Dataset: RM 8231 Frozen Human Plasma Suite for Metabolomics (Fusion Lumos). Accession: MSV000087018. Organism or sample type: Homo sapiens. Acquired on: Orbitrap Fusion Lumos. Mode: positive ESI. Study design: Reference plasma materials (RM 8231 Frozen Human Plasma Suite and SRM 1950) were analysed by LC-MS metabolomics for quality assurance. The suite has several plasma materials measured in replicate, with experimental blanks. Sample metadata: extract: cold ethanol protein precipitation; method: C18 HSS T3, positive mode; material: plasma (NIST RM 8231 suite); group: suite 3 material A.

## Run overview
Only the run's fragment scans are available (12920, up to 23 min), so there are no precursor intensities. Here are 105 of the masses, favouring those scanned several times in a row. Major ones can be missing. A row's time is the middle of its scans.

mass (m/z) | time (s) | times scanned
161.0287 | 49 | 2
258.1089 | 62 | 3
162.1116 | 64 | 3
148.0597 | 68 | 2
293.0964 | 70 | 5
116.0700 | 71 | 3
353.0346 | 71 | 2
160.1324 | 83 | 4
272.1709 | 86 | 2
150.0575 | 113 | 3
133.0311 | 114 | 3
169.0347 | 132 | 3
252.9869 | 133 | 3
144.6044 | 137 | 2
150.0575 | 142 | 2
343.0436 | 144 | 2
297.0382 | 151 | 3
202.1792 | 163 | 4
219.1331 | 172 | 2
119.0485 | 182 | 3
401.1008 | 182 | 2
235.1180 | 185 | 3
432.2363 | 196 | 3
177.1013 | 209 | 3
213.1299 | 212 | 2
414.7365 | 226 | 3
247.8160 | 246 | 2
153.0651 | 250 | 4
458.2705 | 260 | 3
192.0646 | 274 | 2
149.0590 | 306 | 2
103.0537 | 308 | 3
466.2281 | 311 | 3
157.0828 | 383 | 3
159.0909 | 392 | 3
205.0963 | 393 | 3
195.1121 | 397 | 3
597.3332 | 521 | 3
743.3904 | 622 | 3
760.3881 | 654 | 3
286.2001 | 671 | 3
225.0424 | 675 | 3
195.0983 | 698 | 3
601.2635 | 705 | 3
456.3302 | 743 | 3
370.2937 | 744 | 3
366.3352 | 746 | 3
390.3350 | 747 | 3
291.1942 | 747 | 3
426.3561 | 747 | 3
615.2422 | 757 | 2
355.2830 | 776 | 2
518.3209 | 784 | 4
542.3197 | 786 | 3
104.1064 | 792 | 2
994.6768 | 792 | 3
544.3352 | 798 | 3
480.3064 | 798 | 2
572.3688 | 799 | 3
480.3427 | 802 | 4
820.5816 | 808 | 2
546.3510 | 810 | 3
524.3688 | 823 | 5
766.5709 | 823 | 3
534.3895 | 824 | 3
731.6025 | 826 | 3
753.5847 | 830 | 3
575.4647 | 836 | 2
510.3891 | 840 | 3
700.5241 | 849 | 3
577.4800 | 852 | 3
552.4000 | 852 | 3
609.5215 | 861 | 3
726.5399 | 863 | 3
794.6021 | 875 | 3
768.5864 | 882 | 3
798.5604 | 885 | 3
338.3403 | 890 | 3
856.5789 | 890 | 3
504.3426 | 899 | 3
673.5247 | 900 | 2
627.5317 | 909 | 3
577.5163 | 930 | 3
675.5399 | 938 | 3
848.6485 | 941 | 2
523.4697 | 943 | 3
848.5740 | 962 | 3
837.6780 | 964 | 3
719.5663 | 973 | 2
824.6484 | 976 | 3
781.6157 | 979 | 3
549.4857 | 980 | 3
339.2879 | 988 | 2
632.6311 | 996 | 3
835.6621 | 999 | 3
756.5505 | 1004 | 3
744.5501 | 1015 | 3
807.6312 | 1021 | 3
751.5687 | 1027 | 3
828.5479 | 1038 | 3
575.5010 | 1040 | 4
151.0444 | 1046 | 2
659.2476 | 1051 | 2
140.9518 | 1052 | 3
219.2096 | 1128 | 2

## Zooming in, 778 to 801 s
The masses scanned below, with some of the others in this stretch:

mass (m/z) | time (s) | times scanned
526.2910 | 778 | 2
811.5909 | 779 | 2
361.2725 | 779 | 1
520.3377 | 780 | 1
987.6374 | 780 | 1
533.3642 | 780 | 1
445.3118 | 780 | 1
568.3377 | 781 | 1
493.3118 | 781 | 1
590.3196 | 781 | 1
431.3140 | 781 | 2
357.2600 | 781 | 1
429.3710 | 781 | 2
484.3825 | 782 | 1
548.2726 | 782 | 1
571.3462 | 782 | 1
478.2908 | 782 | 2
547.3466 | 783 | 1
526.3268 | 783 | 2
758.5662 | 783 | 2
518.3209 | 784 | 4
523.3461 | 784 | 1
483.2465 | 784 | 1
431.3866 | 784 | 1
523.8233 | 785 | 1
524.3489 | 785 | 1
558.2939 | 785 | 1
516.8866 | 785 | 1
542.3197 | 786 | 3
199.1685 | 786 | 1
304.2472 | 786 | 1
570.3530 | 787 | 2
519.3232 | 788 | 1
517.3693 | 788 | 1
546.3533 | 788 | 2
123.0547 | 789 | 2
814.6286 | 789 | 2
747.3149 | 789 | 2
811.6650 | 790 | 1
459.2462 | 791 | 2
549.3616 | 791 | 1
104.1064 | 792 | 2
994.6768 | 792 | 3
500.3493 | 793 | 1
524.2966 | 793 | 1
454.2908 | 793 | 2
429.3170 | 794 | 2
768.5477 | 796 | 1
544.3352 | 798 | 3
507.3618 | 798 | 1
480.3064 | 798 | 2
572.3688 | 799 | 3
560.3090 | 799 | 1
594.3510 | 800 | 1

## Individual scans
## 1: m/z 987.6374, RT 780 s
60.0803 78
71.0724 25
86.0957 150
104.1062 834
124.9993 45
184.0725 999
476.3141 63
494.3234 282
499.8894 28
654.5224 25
Best ion formula, uncertain: C48H97N2O14P2+. Estimated probability 0.88. Likely class: Glycerophospholipids.
Peaks: 494.3234 C31H44NO4+ | 184.0725 C5H15NO4P+ | 124.9993 C2H6O4P+ | 104.1062 C5H14NO+ | 86.0957 C5H12N+ | 60.0803 C3H10N+

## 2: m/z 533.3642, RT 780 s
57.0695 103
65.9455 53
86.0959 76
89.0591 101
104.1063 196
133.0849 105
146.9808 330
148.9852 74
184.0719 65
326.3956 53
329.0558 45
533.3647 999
Fragments with one fitting formula: 133.0849 C6H13O3+, 104.1063 C5H14NO+, 89.0591 C4H9O2+, 86.0959 C5H12N+, 57.0695 C4H9+.

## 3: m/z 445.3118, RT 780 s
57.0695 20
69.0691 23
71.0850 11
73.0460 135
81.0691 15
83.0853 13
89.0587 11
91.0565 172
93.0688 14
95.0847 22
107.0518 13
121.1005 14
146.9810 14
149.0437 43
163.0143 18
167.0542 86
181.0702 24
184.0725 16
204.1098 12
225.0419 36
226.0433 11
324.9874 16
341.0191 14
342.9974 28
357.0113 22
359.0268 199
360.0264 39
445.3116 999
Reads as siloxane background ion. Estimated probability 0.95.

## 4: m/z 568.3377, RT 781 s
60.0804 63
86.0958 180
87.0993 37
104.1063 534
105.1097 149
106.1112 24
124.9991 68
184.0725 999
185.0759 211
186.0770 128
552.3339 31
lysophosphatidylcholine; LPC 22:6; C30H50NO7P; [M+H]+.
Peaks: 184.0725 C5H15NO4P+ | 124.9991 C2H6O4P+ | 104.1063 C5H14NO+ | 86.0958 C5H12N+ | 60.0804 C3H10N+

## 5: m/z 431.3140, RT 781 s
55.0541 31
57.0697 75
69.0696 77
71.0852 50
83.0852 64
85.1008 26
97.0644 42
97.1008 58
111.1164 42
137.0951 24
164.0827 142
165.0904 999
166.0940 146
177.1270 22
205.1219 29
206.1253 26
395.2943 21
Fragments with one fitting formula: 97.1008 C7H13+, 83.0852 C6H11+, 69.0696 C5H9+, 57.0697 C4H9+.

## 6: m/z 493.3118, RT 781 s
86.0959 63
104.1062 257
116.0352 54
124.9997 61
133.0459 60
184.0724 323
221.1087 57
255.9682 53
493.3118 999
Fragments with one fitting formula: 104.1062 C5H14NO+, 86.0959 C5H12N+.

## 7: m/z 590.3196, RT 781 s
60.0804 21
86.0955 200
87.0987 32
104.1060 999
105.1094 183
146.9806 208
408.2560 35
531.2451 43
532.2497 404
Appears at about the same time as scan 4, and together they fit one molecule, C30H50NO7P, as [M+H]+ there and [M+Na]+ here. A weak lead: LPC 22:6, C30H50NO7P, [M+Na]+. Estimated probability 0.67.
Peaks: 531.2451 C27H41NaO7P+ | 146.9806 C2H5NaO4P+ | 104.1060 C5H14NO+ | 86.0955 C5H12N+

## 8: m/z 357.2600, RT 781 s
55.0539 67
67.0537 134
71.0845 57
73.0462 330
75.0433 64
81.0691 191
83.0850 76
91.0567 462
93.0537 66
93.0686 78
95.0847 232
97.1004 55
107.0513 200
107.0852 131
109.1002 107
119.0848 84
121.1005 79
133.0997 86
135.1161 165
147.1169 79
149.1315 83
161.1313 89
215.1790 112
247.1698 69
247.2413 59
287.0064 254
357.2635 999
Fragments with one fitting formula: 161.1313 C12H17+, 149.1315 C11H17+, 135.1161 C10H15+, 133.0997 C10H13+, 121.1005 C9H13+, 119.0848 C9H11+, 109.1002 C8H13+, 107.0852 C8H11+, 97.1004 C7H13+, 95.0847 C7H11+, 93.0537 C3H9O3+, 83.0850 C6H11+, 81.0691 C6H9+, 75.0433 C3H7O2+, 71.0845 C5H11+, 67.0537 C5H7+, 55.0539 C4H7+.

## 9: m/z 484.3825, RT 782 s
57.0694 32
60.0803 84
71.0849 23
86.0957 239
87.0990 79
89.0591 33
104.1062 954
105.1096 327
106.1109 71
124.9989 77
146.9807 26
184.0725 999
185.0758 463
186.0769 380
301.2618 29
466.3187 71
Fragments with one fitting formula: 104.1062 C5H14NO+, 86.0957 C5H12N+, 60.0803 C3H10N+.

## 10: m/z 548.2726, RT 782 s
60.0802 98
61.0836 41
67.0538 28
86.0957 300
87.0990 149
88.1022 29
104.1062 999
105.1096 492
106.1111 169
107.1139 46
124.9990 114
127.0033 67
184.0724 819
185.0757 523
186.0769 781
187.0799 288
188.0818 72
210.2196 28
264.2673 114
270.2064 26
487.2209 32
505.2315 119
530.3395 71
A weak lead: LPE 22:6, C27H44NO7P, [M+Na]+. A better scan would help confirm this. Estimated probability 0.54.
Peaks: 264.2673 C18H34N+ | 104.1062 C5H14NO+ | 86.0957 C5H12N+ | 60.0802 C3H10N+

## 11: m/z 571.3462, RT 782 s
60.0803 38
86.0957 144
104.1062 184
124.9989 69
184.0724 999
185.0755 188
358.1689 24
Best ion formula, uncertain: C27H53N2NaO7P+. Another ion of the same compound would help confirm this. Estimated probability 0.72.
Peaks: 104.1062 C5H14NO+ | 86.0957 C5H12N+

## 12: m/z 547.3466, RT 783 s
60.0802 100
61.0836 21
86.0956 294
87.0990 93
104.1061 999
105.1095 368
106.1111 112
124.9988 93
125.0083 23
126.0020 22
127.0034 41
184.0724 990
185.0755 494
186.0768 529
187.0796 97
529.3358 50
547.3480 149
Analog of LPC 20:3; mass difference +0.9952, +N -CH. Ion C27H52N2O7P+, neutral C27H51N2O7P. Treat the relationship as a lead only.
Peaks: 547.3480 C27H52N2O7P+ (precursor) | 529.3358 C27H50N2O6P+ | 184.0724 C5H15NO4P+ | 124.9988 C2H6O4P+ | 104.1061 C5H14NO+ | 86.0956 C5H12N+ | 60.0802 C3H10N+

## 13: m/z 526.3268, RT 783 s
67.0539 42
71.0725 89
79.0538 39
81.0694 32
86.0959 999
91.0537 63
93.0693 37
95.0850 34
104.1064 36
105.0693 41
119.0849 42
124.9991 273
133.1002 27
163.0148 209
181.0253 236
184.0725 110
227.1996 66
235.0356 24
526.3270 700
Fragments with one fitting formula: 91.0537 C7H7+, 86.0959 C5H12N+.

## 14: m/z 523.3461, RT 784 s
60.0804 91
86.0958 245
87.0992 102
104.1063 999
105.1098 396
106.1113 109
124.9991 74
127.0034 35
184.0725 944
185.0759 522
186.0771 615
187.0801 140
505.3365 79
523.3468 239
Best formula C25H51N2O7P as [M+H]+; not identified further.
Peaks: 523.3468 C25H52N2O7P+ (precursor) | 505.3365 C25H50N2O6P+ | 186.0771 C11H10N2O+• | 184.0725 C5H15NO4P+ | 124.9991 C2H6O4P+ | 104.1063 C5H14NO+ | 86.0958 C5H12N+ | 60.0804 C3H10N+

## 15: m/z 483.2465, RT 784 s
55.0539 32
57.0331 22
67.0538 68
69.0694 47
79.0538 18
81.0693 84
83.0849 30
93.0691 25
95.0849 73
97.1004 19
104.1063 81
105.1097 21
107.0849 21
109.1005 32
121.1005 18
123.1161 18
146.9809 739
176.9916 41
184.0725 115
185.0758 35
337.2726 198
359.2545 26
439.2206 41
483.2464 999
Composition C23H41NaO7P+; not identified further. Another ion of the same compound would help confirm this. Estimated probability 0.94.
Peaks: 483.2464 C23H41NaO7P+ (precursor) | 176.9916 C3H7NaO5P+ | 146.9809 C2H5NaO4P+ | 109.1005 C8H13+ | 95.0849 C7H11+ | 83.0849 C6H11+ | 81.0693 C6H9+ | 69.0694 C5H9+ | 67.0538 C5H7+ | 55.0539 C4H7+

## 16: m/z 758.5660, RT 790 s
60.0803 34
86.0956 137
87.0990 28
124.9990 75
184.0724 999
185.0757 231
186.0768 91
PC 34:2, C42H80NO8P, [M+H]+; phosphatidylcholine by its class-specific fragments.
Peaks: 184.0724 C5H15NO4P+ | 124.9990 C2H6O4P+ | 86.0956 C5H12N+

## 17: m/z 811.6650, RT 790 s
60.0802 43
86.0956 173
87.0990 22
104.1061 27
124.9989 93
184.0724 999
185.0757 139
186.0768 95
Fragments are those of a sphingomyelin. Mass fits SM 42:3;O2, C47H91N2O6P, as [M+H]+.
Peaks: 184.0724 C5H15NO4P+ | 124.9989 C2H6O4P+ | 86.0956 C5H12N+ | 60.0802 C3H10N+

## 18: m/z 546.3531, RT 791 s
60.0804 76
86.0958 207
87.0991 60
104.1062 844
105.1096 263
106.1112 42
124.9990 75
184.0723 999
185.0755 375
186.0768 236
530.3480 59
LPC 20:3, C28H52NO7P, [M+H]+; lysophosphatidylcholine by its class-specific fragments.
Peaks: 184.0723 C5H15NO4P+ | 124.9990 C2H6O4P+ | 104.1062 C5H14NO+ | 86.0958 C5H12N+ | 60.0804 C3H10N+

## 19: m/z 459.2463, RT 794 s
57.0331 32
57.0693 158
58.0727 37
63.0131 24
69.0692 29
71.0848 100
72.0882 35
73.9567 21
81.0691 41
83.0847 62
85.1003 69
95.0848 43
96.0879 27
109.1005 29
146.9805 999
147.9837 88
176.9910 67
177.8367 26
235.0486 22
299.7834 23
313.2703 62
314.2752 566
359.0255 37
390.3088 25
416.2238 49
Composition C21H41NaO7P+; not identified further. Another ion of the same compound would help confirm this. Estimated probability 0.97.
Peaks: 313.2703 C19H37O3+ | 176.9910 C3H7NaO5P+ | 146.9805 C2H5NaO4P+ | 95.0848 C7H11+ | 85.1003 C6H13+ | 83.0847 C6H11+ | 81.0691 C6H9+ | 71.0848 C5H11+ | 57.0693 C4H9+

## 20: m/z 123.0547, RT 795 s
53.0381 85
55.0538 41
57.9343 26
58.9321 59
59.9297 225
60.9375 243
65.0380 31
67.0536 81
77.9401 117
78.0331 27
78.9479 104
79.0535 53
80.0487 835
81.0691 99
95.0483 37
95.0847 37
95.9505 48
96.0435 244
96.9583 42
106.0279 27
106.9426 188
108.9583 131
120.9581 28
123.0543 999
[M+H]+ of C6H6N2O: Nicotinamide, NC(=O)c1cccnc1. Estimated probability 0.96. Likely class: Pyridines and derivatives.
Peaks: 123.0543 C6H7N2O+ (precursor) | 96.0435 C5H6NO+ | 80.0487 C5H6N+ | 67.0536 C5H7+ | 55.0538 C4H7+ | 53.0381 C4H5+
Chance of each structure for C6H6N2O [M+H]+: Nicotinamide, NC(=O)c1cccnc1, p=96% | other, p=4%

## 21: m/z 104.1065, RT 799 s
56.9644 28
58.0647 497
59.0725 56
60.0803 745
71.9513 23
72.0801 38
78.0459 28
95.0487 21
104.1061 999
Tentatively Choline, C[N+](C)(C)CCO or a related isomer (C5H14NO, [M]+). Estimated probability 0.61. Likely class: Organonitrogen compounds.
Peaks: 104.1061 C5H14NO+ (precursor) | 72.0801 C4H10N+ | 60.0803 C3H10N+ | 58.0647 C3H8N+
Chance of each structure for C5H14NO [M]+: Choline, C[N+](C)(C)CCO, p=45% | other, p=55%

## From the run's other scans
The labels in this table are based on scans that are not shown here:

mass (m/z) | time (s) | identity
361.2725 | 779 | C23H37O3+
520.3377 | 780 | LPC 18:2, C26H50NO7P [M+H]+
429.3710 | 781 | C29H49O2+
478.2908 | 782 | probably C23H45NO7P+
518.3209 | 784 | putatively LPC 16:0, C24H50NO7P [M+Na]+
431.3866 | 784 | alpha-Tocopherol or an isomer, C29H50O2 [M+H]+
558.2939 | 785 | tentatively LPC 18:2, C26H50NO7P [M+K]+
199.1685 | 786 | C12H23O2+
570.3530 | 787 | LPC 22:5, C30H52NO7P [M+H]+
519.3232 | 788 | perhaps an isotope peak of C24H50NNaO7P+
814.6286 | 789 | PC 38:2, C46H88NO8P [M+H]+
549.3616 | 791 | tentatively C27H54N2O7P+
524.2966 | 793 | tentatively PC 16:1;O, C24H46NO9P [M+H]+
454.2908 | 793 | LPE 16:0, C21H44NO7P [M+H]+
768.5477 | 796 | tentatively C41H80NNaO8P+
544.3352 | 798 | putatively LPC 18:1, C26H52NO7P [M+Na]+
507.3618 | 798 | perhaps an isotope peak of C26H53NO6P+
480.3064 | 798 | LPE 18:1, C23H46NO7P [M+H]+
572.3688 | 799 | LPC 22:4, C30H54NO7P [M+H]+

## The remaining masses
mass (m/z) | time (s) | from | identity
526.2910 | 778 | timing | probably [M+H]+ of the molecule that gives 548.2726 (tentatively LPE 22:6)
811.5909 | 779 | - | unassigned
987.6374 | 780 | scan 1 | tentatively C48H97N2O14P2+
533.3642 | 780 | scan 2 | unassigned
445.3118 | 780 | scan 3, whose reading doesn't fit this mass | unassigned
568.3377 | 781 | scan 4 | LPC 22:6, C30H50NO7P [M+H]+
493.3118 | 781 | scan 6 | unassigned
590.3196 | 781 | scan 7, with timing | probably [M+Na]+ of the molecule that gives 568.3377 (LPC 22:6)
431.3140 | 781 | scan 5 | unassigned
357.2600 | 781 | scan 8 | unassigned
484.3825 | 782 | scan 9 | unassigned
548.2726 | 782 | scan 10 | tentatively LPE 22:6, C27H44NO7P [M+Na]+
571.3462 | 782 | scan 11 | tentatively C27H53N2NaO7P+
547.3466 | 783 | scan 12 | C27H52N2O7P+
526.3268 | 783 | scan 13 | unassigned
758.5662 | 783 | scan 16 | PC 34:2, C42H80NO8P [M+H]+
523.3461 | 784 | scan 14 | probably C25H51N2O7P [M+H]+
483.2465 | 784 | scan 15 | probably C23H41NaO7P+
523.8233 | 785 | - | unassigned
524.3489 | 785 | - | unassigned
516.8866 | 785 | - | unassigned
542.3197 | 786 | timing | probably [M+Na]+ of the molecule that gives 558.2939 (tentatively LPC 18:2)
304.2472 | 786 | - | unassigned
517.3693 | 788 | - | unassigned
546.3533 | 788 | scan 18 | LPC 20:3, C28H52NO7P [M+H]+
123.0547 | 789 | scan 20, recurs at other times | Nicotinamide, C6H6N2O [M+H]+ (perhaps background, or a peak's tail)
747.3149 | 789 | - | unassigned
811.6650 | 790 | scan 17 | SM 42:3;O2, C47H91N2O6P [M+H]+
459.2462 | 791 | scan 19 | probably C21H41NaO7P+
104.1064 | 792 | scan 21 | tentatively Choline or an isomer, C5H14NO [M]+
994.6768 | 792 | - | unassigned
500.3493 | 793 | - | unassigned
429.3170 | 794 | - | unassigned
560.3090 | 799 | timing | probably [M+K]+ of the molecule that gives 544.3352 (putatively LPC 18:1)
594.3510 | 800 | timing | probably [M+Na]+ of the molecule that gives 572.3688 (LPC 22:4)

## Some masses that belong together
- At 781 s, 2 masses probably come from one molecule, LPC 22:6 (C30H50NO7P): 568.3377 [M+H]+ and 590.3196 [M+Na]+.
- At 782 s, 2 masses probably come from one molecule, tentatively LPE 22:6 (C27H44NO7P): 548.2726 [M+Na]+ and 526.2910 [M+H]+.
- At 785 s, 2 masses probably come from one molecule, tentatively LPC 18:2 (C26H50NO7P): 558.2939 [M+K]+ and 542.3197 [M+Na]+.
- At 798 s, 2 masses probably come from one molecule, putatively LPC 18:1 (C26H52NO7P): 544.3352 [M+Na]+ and 560.3090 [M+K]+.
- At 799 s, 2 masses probably come from one molecule, LPC 22:4 (C30H54NO7P): 572.3688 [M+H]+ and 594.3510 [M+Na]+.